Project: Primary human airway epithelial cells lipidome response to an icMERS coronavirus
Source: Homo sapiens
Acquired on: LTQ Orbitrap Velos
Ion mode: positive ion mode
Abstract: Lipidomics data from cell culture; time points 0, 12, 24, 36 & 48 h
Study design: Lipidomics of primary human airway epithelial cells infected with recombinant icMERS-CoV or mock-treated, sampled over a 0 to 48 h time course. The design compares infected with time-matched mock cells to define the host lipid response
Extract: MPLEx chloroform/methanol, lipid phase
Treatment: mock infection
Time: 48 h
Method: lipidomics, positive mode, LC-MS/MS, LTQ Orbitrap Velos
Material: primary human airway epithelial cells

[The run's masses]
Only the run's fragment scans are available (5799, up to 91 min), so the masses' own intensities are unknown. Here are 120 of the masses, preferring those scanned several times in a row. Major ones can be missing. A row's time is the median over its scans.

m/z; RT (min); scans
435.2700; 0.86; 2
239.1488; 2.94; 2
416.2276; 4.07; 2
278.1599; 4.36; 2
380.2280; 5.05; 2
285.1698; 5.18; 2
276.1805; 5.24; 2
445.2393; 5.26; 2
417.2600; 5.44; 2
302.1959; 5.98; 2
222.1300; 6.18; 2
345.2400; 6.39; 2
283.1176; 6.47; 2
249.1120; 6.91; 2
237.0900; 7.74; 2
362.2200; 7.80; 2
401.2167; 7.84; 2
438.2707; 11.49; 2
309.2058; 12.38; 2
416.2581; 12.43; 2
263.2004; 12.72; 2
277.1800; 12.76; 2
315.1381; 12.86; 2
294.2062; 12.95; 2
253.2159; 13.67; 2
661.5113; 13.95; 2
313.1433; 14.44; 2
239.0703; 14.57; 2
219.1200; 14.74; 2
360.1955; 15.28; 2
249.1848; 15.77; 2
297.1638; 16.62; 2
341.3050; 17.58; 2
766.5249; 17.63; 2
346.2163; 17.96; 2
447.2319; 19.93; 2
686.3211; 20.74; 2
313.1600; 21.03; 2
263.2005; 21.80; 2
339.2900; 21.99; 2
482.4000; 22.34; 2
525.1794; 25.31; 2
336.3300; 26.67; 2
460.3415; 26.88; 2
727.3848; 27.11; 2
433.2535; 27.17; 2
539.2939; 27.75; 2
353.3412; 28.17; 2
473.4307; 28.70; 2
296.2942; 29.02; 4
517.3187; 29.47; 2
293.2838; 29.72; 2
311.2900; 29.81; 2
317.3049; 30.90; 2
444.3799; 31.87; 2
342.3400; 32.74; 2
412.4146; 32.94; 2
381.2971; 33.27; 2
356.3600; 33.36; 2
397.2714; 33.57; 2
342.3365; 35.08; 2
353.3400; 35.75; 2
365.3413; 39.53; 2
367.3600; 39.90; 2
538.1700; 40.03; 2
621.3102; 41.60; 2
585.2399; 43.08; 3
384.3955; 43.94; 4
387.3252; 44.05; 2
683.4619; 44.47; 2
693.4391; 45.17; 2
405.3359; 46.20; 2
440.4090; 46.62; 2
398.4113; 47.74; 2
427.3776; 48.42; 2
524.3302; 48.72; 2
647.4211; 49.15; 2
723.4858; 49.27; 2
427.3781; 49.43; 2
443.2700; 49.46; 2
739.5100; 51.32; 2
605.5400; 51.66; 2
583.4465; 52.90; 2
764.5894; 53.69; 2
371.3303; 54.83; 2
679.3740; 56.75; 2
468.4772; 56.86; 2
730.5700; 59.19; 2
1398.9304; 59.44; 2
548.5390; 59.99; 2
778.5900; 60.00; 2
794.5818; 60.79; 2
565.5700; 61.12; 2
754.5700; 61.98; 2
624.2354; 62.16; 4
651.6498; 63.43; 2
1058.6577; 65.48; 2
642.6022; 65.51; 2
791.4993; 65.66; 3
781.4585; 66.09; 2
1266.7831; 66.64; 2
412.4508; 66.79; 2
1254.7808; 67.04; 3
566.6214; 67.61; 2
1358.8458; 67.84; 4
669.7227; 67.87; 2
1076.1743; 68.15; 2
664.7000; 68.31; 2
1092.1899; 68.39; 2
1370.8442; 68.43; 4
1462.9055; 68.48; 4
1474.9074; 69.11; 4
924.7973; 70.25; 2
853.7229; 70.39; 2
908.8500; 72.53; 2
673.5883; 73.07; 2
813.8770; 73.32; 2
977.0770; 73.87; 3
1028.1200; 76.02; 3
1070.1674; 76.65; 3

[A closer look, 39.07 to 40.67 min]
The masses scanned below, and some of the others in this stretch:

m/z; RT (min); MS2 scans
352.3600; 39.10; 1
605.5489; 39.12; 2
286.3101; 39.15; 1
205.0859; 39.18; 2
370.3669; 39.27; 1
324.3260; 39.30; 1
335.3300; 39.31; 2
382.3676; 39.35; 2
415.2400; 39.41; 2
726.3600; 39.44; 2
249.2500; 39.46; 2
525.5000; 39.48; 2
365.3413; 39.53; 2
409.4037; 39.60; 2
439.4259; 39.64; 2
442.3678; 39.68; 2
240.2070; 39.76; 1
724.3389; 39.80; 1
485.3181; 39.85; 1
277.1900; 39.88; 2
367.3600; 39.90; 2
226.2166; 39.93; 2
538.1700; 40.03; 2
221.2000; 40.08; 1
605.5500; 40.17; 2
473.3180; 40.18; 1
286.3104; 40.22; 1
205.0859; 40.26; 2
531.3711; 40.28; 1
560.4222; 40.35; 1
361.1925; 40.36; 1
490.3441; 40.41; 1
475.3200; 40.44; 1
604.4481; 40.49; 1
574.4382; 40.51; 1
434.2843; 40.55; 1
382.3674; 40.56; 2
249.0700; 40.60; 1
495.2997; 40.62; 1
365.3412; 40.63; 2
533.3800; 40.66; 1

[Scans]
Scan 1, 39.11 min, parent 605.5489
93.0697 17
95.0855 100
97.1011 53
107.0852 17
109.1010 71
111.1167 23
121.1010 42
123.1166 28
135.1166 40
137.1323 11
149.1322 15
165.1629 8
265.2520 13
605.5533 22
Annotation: Likely formula C39H74O5 ([M+H-H2O]+, ion C39H73O4+). Confidence 0.94.
Assigned peaks:
m/z 605.5533 precursor
m/z 265.2520 C18H33O+
m/z 165.1629 C12H21+
m/z 149.1322 C11H17+
m/z 137.1323 C10H17+
m/z 135.1166 C10H15+
m/z 123.1166 C9H15+
m/z 121.1010 C9H13+
m/z 111.1167 C8H15+
m/z 109.1010 C8H13+
m/z 107.0852 C8H11+
m/z 97.1011 C7H13+
m/z 95.0855 C7H11+
m/z 93.0697 C7H9+

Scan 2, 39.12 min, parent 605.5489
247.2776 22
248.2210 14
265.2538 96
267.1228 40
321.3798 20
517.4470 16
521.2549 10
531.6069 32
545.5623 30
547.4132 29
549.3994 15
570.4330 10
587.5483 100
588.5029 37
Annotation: Best ion formula, uncertain: C39H73O4+.

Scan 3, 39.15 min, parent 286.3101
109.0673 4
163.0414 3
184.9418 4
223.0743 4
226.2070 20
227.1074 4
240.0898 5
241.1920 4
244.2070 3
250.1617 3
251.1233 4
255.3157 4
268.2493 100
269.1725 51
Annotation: Best ion formula, uncertain: C18H40NO+. Much of the strong signal is not assigned to this ion.

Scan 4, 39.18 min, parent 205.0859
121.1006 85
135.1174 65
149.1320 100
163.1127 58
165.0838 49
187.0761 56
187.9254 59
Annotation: Best ion formula, uncertain: C12H13O3+.

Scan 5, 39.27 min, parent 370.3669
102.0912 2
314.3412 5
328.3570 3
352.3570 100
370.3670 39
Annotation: C23H48NO2+ fits the precursor's mass; [M+H]+ of C23H47NO2. Structure not assigned.
Assigned peaks:
m/z 370.3670 precursor
m/z 352.3570 C23H46NO+ (loss of H2O)
m/z 314.3412 C20H44NO+ (loss of C3H4O)

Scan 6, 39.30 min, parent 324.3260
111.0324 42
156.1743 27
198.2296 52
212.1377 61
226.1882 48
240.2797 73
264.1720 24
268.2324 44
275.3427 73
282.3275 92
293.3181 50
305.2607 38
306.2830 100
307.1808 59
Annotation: Best ion formula, uncertain: C21H42NO+. Much of the strong signal is not assigned to this ion.

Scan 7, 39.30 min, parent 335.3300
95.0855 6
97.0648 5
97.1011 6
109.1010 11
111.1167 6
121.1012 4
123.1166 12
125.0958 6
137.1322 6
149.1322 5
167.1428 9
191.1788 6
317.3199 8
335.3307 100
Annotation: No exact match. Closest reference: Lactobacillic acid, CCCCCCC1CC1CCCCCCCCCC(=O)O ([M+H-H2O]+ 279.2682), shifted by +56.0626 (+C4H8). (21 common, 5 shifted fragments) That gives C23H43O+. The formula is firmer than the structure.
Assigned peaks:
m/z 335.3307 precursor
m/z 317.3199 C23H41+ (loss of H2O)
m/z 191.1788 C14H23+ (loss of C9H20O)
m/z 167.1428 C11H19O+ (loss of C12H24)
m/z 149.1322 C11H17+ (loss of C12H26O)
m/z 137.1322 C10H17+ (loss of C13H26O)
m/z 125.0958 C8H13O+
m/z 123.1166 C9H15+
m/z 121.1012 C9H13+
m/z 111.1167 C8H15+
m/z 109.1010 C8H13+
m/z 97.1011 C7H13+
m/z 97.0648 C6H9O+
m/z 95.0855 C7H11+

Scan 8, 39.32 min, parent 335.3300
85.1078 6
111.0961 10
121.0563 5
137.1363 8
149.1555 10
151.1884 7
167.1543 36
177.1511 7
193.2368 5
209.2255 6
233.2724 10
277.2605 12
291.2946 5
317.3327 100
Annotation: Ion formula C23H43O+; adduct and structure open. This scan alone may not settle the call. Much of the strong signal is not assigned to this ion.

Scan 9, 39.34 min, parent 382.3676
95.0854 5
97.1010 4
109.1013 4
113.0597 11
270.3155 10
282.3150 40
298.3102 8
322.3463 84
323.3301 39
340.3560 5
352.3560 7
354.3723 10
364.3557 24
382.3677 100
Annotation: Likely formula C24H47NO2 ([M+H]+, ion C24H48NO2+). Confidence 0.93.
Assigned peaks:
m/z 382.3677 precursor
m/z 364.3557 C24H46NO+ (loss of H2O)
m/z 354.3723 C23H48NO+ (loss of CO)
m/z 352.3560 C23H46NO+ (loss of CH2O)
m/z 340.3560 C22H46NO+ (loss of C2H2O)
m/z 323.3301 C22H43O+ (loss of C2H5NO)
m/z 322.3463 C22H44N+ (loss of C2H4O2)
m/z 298.3102 C19H40NO+ (loss of C5H8O)
m/z 282.3150 C19H40N+ (loss of C5H8O2)
m/z 270.3155 C18H40N+ (loss of C6H8O2)
m/z 113.0597 C6H9O2+
m/z 109.1013 C8H13+
m/z 97.1010 C7H13+
m/z 95.0854 C7H11+

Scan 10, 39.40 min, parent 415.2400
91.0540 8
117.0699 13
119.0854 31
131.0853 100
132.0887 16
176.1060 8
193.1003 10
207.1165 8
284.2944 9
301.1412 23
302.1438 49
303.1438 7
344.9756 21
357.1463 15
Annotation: Small ions: 131.0853 C10H11+, 119.0854 C9H11+, 117.0699 C9H9+, 91.0540 C7H7+.

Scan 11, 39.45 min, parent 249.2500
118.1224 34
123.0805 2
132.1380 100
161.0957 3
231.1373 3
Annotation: No confident match or formula.

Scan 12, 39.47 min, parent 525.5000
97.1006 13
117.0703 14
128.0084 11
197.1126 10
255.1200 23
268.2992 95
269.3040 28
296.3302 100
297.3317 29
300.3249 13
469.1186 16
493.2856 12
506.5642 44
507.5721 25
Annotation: Small ions: 117.0703 C9H9+, 97.1006 C7H13+.

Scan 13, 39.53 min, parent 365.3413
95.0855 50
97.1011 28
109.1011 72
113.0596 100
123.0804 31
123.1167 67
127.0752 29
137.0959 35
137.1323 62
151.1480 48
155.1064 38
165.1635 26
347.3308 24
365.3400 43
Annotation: Ion formula C24H45O2+; adduct and structure open. Confidence 0.96.
Assigned peaks:
m/z 365.3400 precursor
m/z 347.3308 C24H43O+ (loss of H2O)
m/z 165.1635 C12H21+
m/z 155.1064 C9H15O2+
m/z 151.1480 C11H19+
m/z 137.1323 C10H17+
m/z 137.0959 C9H13O+
m/z 127.0752 C7H11O2+
m/z 123.1167 C9H15+
m/z 123.0804 C8H11O+
m/z 113.0596 C6H9O2+
m/z 109.1011 C8H13+
m/z 97.1011 C7H13+
m/z 95.0855 C7H11+

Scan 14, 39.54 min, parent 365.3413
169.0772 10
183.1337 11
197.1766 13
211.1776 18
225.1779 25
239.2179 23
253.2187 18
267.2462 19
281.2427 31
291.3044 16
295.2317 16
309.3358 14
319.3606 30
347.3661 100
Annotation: Ion formula C24H45O2+; adduct and structure open. This scan alone may not settle the call. Much of the strong signal is not assigned to this ion.

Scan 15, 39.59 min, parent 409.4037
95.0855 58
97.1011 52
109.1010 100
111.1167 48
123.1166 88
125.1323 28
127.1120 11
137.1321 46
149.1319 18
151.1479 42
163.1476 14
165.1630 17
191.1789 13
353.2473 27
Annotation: Likely formula C27H52O2 ([M+H]+, ion C27H53O2+). Confidence 0.93.
Assigned peaks:
m/z 191.1789 C14H23+
m/z 165.1630 C12H21+
m/z 163.1476 C12H19+
m/z 151.1479 C11H19+
m/z 149.1319 C11H17+
m/z 137.1321 C10H17+
m/z 127.1120 C8H15O+
m/z 125.1323 C9H17+
m/z 123.1166 C9H15+
m/z 111.1167 C8H15+
m/z 109.1010 C8H13+
m/z 97.1011 C7H13+
m/z 95.0855 C7H11+

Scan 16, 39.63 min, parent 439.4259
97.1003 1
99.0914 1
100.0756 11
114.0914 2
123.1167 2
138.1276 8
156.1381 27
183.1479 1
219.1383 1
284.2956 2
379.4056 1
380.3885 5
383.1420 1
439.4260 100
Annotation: Ranked ion formulas (unconfirmed): C27H55N2O2+, score 0.74. If right, neutral C27H54N2O2, [M+H]+. If C27H55N2O2+: peaks explained: 380.3885 C25H50NO+, 284.2956 C18H38NO+, 156.1381 C9H18NO+, 138.1276 C9H16N+, 123.1167 C9H15+, 114.0914 C6H12NO+, 100.0756 C5H10NO+.

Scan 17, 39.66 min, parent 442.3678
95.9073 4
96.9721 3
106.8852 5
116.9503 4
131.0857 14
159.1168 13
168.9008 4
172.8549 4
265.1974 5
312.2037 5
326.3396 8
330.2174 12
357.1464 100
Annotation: Small ions: 159.1168 C12H15+, 131.0857 C10H11+.

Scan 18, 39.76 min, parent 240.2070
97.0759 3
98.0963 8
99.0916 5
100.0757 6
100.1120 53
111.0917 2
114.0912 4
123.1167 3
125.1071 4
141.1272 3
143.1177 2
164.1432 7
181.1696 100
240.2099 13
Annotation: Best formula C13H25N3O as [M+H]+; not identified further.
Assigned peaks:
m/z 181.1696 C11H21N2+ (loss of C2H5NO)
m/z 164.1432 C11H18N+ (loss of C2H8N2O)
m/z 100.1120 C6H14N+ (loss of C7H12N2O)
m/z 100.0757 C5H10NO+ (loss of C8H16N2)
m/z 99.0916 C5H11N2+ (loss of C8H15NO)
m/z 98.0963 C6H12N+ (loss of C7H14N2O)

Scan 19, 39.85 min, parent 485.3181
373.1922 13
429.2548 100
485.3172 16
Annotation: Best ion formula, uncertain: C30H46O3P+. Confidence 0.60.
Assigned peaks:
m/z 485.3172 precursor
m/z 429.2548 C26H38O3P+ (loss of C4H8)
m/z 373.1922 C22H30O3P+ (loss of C8H16)

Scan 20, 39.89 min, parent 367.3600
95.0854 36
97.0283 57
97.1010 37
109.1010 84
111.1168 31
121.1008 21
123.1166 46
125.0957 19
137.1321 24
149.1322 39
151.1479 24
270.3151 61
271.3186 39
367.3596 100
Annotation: Small ions: 151.1479 C11H19+, 149.1322 C11H17+, 137.1321 C10H17+, 123.1166 C9H15+, 121.1008 C9H13+, 111.1168 C8H15+, 109.1010 C8H13+, 97.1010 C7H13+, 95.0854 C7H11+.

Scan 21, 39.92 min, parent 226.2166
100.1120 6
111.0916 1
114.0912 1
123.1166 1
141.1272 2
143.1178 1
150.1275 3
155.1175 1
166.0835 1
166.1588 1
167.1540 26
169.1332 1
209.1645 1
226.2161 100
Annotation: Best ion formula, uncertain: C14H28NO+. This spectrum alone may not be enough to confirm it.

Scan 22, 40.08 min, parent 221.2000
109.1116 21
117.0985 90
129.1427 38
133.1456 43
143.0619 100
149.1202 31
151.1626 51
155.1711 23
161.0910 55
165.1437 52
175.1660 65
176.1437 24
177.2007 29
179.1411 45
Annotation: Unknown.

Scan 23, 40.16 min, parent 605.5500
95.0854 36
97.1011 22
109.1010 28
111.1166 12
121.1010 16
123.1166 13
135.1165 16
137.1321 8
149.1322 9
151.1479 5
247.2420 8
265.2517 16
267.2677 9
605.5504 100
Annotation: Ion formula C39H73O4+; adduct and structure open. Confidence 1.00. Class: Glycerolipids.
Assigned peaks:
m/z 605.5504 precursor
m/z 267.2677 C18H35O+
m/z 265.2517 C18H33O+
m/z 247.2420 C18H31+
m/z 151.1479 C11H19+
m/z 149.1322 C11H17+
m/z 137.1321 C10H17+
m/z 135.1165 C10H15+
m/z 123.1166 C9H15+
m/z 121.1010 C9H13+
m/z 111.1166 C8H15+
m/z 109.1010 C8H13+
m/z 97.1011 C7H13+
m/z 95.0854 C7H11+

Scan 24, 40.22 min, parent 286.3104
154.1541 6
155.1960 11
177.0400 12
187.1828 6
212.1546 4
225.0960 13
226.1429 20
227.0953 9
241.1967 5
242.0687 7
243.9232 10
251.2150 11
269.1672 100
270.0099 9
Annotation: Best ion formula, uncertain: C18H40NO+. Much of the strong signal is not assigned to this ion.

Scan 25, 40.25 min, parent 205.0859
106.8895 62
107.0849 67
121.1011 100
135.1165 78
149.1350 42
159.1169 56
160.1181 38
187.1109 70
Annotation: Best ion formula, uncertain: C12H13O3+. This scan alone may not settle the call.

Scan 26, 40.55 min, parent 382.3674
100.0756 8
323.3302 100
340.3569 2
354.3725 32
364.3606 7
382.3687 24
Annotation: Likely formula C24H47NO2 ([M+H]+, ion C24H48NO2+). Confidence 0.94.
Assigned peaks:
m/z 382.3687 precursor
m/z 354.3725 C23H48NO+ (loss of CO)
m/z 323.3302 C22H43O+ (loss of C2H5NO)
m/z 100.0756 C5H10NO+

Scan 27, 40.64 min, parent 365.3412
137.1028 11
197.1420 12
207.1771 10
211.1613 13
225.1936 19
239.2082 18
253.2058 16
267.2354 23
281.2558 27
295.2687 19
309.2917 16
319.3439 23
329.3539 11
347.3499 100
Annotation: Ion formula C24H45O2+; adduct and structure open. This scan alone may not settle the call. Much of the strong signal is not assigned to this ion.

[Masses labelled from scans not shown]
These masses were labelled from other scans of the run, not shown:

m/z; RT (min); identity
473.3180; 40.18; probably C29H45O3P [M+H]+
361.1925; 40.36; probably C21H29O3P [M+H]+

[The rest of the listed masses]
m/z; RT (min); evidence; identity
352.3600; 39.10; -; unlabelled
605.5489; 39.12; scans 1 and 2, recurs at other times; probably C39H74O5 [M+H-H2O]+ (perhaps background, or a peak's tail)
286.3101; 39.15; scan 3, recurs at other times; tentatively C18H40NO+ (the spectrum may be mixed) (perhaps background, or a peak's tail)
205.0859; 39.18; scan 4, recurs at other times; tentatively C12H13O3+ (perhaps background, or a peak's tail)
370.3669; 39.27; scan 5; probably C23H47NO2 [M+H]+
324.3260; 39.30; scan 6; tentatively C21H42NO+ (the spectrum may be mixed)
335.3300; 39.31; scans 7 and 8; C23H43O+
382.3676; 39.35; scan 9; probably C24H47NO2 [M+H]+
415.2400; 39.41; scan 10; unlabelled
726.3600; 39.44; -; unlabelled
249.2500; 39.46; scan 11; unlabelled
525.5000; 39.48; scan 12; unlabelled
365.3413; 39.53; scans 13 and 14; C24H45O2+
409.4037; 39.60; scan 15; probably C27H52O2 [M+H]+
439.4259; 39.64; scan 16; unlabelled
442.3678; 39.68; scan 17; unlabelled
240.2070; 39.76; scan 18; probably C13H25N3O [M+H]+
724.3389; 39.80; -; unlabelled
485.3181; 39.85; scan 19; tentatively C30H46O3P+
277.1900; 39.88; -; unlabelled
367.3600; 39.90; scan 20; unlabelled
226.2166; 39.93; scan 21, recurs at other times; tentatively C14H28NO+ (perhaps background, or a peak's tail)
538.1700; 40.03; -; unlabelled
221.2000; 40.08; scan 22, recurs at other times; unlabelled (perhaps background, or a peak's tail)
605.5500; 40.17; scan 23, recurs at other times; C39H73O4+ (perhaps background, or a peak's tail)
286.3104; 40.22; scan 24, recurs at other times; tentatively C18H40NO+ (the spectrum may be mixed) (perhaps background, or a peak's tail)
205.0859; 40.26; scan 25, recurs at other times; tentatively C12H13O3+ (perhaps background, or a peak's tail)
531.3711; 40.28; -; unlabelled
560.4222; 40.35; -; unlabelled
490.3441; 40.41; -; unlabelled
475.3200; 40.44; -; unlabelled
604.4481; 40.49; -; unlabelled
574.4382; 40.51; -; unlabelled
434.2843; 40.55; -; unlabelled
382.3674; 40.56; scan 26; probably C24H47NO2 [M+H]+
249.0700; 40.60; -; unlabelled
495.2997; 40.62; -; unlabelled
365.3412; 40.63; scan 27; probably C24H45O2+ (the spectrum may be mixed)
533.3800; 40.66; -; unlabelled